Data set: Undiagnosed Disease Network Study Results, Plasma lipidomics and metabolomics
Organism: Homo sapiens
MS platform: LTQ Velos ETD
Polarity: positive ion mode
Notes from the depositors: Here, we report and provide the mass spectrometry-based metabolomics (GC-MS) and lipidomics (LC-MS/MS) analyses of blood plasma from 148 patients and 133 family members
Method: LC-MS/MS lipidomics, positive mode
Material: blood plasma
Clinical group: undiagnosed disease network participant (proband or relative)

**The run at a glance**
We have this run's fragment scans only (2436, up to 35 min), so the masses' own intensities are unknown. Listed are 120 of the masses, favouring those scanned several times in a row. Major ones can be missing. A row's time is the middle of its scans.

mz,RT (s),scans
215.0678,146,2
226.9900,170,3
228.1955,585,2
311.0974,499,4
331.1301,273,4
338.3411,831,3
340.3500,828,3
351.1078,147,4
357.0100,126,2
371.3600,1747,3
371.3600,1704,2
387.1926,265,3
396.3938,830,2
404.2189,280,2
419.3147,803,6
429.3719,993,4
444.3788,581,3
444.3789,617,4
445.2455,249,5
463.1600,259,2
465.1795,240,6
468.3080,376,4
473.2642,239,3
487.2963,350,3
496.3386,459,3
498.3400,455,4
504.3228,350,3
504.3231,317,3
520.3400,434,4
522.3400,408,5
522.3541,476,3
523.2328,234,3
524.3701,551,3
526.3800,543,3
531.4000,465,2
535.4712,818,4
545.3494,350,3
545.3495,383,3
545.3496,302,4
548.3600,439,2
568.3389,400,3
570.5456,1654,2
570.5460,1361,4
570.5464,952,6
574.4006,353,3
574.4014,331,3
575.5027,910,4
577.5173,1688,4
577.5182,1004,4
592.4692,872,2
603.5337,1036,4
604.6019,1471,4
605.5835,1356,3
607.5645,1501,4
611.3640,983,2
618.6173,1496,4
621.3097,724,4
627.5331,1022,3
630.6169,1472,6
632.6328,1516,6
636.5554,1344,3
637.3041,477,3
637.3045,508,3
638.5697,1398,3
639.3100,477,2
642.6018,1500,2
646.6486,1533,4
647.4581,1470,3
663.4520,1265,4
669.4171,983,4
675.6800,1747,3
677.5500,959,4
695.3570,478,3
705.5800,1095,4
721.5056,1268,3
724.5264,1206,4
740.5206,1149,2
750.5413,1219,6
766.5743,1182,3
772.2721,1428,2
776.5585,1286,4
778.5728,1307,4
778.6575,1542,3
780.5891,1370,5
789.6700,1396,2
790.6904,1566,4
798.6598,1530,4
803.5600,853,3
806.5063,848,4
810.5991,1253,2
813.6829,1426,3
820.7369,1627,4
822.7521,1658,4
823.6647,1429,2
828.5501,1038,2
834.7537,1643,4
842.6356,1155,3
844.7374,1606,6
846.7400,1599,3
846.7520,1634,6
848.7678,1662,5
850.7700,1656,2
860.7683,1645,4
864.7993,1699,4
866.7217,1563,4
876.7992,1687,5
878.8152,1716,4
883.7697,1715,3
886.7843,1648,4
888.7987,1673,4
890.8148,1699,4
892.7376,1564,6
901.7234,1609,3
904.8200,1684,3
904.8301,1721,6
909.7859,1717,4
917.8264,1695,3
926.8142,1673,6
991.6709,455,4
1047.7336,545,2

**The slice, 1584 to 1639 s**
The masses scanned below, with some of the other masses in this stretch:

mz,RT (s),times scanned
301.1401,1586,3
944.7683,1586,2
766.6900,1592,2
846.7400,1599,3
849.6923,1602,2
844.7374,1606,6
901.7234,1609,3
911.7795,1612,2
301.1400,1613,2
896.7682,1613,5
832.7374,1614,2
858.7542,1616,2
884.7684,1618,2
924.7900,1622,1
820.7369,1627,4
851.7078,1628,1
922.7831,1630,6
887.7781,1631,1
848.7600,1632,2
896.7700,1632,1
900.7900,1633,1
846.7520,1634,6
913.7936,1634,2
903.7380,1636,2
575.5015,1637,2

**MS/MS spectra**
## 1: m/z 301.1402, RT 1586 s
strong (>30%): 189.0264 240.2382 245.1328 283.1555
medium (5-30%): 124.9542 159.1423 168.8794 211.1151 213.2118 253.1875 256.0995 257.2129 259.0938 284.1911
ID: Tentative composition C16H22NaO4+. This scan alone may not settle the call.

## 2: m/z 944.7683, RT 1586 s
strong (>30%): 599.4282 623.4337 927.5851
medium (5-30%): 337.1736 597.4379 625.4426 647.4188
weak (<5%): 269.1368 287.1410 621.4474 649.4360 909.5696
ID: Tentative composition C61H102NO6+.

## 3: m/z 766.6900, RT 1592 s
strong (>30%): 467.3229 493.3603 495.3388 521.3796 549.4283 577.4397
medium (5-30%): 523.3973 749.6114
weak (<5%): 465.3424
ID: Ion formula C47H92NO6+; adduct and structure open. This scan alone may not settle the call. Much of the strong signal is not assigned to this ion.

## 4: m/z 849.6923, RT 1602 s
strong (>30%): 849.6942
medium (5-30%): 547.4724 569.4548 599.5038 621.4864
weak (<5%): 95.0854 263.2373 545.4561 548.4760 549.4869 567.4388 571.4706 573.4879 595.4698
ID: Tentative composition C53H94NaO6+.
Annotated peaks:
  95.0854 C7H11+
  263.2373 C18H31O+
  547.4724 C35H63O4+
  573.4879 C37H65O4+
  599.5038 C39H67O4+
  621.4864 C39H66NaO4+
  849.6942 C53H94NaO6+ (precursor)

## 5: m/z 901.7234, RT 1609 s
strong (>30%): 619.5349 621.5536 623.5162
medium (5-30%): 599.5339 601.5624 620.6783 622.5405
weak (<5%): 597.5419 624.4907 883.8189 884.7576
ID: Ion formula C57H98NaO6+; adduct and structure open. This scan alone may not settle the call.

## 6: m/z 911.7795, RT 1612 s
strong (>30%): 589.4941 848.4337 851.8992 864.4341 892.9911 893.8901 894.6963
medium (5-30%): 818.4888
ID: Tentative composition C57H103N2O6+. This ion alone may not settle the call.

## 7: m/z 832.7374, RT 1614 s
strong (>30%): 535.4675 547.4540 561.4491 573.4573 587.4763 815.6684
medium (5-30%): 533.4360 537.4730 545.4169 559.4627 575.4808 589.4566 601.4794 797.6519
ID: Ion formula C52H98NO6+; adduct and structure open. Much of the strong signal is not assigned to this ion.

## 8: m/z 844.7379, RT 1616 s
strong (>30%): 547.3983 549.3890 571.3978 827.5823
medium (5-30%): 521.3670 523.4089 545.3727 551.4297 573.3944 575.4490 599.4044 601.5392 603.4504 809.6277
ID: Tentative composition C53H98NO6+. Much of the strong signal is not assigned to this ion.

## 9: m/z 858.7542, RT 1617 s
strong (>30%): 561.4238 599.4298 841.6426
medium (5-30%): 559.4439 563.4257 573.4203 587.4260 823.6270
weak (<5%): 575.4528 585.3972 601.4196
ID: Ion formula C54H100NO6+; adduct and structure open. This scan alone may not settle the call. Much of the strong signal is not assigned to this ion.

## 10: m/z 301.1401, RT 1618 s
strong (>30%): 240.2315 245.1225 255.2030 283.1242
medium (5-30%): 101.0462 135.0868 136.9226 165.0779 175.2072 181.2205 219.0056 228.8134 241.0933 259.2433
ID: Tentative composition C16H22NaO4+. This ion alone may not settle the call.

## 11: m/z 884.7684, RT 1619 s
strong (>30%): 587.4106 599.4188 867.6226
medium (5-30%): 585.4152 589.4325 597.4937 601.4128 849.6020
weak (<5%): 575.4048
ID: Tentative composition C56H102NO6+. Much of the strong signal is not assigned to this ion.

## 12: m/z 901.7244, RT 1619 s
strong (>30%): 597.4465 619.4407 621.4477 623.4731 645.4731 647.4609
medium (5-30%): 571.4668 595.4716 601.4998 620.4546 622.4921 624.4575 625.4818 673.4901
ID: Ion formula C57H98NaO6+; adduct and structure open. This scan alone may not settle the call.

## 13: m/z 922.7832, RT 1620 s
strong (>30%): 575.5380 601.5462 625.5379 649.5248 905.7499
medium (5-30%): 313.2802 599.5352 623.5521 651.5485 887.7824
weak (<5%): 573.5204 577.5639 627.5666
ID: Tentative composition C59H104NO6+.

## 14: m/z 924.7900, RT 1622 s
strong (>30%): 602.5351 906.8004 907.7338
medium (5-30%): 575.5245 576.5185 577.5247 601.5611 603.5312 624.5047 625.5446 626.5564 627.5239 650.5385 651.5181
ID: Tentative composition C59H104NO6+. What was isolated is the M+2 isotope of that ion.

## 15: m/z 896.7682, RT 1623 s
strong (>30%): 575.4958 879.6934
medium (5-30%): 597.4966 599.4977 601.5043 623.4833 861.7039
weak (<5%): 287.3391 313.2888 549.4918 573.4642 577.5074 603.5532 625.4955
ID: Ion formula C57H102NO6+; adduct and structure open.

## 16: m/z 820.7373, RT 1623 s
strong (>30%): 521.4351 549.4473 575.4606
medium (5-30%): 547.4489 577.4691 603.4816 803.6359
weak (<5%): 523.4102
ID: Ion formula C51H98NO6+; adduct and structure open. This scan alone may not settle the call. Much of the strong signal is not assigned to this ion.

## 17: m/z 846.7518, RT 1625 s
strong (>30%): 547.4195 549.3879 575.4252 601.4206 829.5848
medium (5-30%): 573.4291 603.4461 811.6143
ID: Ion formula C53H100NO6+; adduct and structure open. This scan alone may not settle the call. Much of the strong signal is not assigned to this ion.

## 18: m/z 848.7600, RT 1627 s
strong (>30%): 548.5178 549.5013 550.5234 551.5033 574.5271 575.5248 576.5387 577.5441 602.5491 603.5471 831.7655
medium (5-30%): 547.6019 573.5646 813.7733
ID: Tentative composition C53H100NO6+. What was isolated is the M+2 isotope of that ion.

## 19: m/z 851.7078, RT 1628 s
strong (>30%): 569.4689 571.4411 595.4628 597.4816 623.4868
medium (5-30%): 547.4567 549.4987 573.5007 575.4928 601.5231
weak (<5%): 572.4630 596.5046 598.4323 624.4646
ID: Tentative composition C53H96NaO6+. This scan alone may not settle the call.

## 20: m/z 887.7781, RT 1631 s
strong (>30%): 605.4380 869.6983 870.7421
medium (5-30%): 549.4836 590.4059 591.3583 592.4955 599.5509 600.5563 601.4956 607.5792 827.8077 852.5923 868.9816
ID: Tentative composition C55H103N2O6+. This ion alone may not settle the call.

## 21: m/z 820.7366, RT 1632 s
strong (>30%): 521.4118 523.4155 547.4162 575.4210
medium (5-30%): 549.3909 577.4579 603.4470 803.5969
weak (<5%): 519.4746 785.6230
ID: Ion formula C51H98NO6+; adduct and structure open. This scan alone may not settle the call. Much of the strong signal is not assigned to this ion.

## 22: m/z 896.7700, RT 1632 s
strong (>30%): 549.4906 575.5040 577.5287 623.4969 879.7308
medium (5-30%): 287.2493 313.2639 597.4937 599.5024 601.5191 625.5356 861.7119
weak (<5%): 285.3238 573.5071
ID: Tentative composition C57H102NO6+.

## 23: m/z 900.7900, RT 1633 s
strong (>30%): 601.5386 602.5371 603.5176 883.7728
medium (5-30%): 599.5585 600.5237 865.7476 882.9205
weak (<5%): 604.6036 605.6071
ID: Ion formula C57H104NO6+; adduct and structure open. What was isolated is the M+2 isotope of that ion.

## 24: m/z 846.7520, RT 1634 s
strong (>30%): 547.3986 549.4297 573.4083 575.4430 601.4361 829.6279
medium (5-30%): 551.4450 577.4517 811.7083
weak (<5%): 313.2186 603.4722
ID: Ion formula C53H100NO6+; adduct and structure open. This scan alone may not settle the call. Much of the strong signal is not assigned to this ion.

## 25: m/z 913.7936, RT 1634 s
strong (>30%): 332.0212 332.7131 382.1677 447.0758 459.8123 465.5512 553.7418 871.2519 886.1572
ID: Tentative composition C57H105N2O6+. This ion alone may not settle the call.

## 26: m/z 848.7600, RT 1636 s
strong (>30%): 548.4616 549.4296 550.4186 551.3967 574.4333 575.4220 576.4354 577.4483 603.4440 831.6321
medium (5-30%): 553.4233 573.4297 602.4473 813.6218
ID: Ion formula C53H100NO6+; adduct and structure open. What was isolated is the M+2 isotope of that ion.

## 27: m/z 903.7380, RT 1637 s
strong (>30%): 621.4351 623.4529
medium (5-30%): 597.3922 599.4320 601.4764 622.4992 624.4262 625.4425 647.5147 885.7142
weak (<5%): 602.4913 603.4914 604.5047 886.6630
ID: Ion formula C57H100NaO6+; adduct and structure open. This scan alone may not settle the call. Much of the strong signal is not assigned to this ion.

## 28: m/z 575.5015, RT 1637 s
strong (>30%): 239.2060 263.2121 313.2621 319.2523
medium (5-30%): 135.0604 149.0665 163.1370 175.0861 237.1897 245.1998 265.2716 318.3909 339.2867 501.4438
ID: Ion formula C37H67O4+; adduct and structure open. This scan alone may not settle the call. Much of the strong signal is not assigned to this ion.

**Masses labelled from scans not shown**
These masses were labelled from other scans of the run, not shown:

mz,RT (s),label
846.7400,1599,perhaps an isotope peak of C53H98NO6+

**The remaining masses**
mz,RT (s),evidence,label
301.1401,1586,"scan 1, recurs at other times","tentatively C16H22NaO4+ (perhaps background, or a peak's tail)"
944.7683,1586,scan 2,tentatively C61H102NO6+
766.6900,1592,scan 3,probably C47H92NO6+ (the spectrum may be mixed)
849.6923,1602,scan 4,tentatively C53H94NaO6+
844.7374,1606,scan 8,tentatively C53H98NO6+ (the spectrum may be mixed)
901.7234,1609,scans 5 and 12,probably C57H98NaO6+
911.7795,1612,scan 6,tentatively C57H103N2O6+
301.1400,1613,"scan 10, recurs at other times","tentatively C16H22NaO4+ (perhaps background, or a peak's tail)"
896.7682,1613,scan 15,probably C57H102NO6+
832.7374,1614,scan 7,probably C52H98NO6+ (the spectrum may be mixed)
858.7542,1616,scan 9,probably C54H100NO6+ (the spectrum may be mixed)
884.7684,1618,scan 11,tentatively C56H102NO6+ (the spectrum may be mixed)
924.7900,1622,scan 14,perhaps an isotope peak of C59H104NO6+
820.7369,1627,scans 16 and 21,probably C51H98NO6+ (the spectrum may be mixed)
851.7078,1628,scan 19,tentatively C53H96NaO6+
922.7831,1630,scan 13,tentatively C59H104NO6+
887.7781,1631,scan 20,tentatively C55H103N2O6+
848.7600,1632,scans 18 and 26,perhaps an isotope peak of C53H100NO6+
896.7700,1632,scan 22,tentatively C57H102NO6+
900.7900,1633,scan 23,perhaps an isotope peak of C57H104NO6+
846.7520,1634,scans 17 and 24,probably C53H100NO6+ (the spectrum may be mixed)
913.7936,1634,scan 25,tentatively C57H105N2O6+
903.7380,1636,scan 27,probably C57H100NaO6+ (the spectrum may be mixed)
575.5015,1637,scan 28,probably C37H67O4+ (the spectrum may be mixed)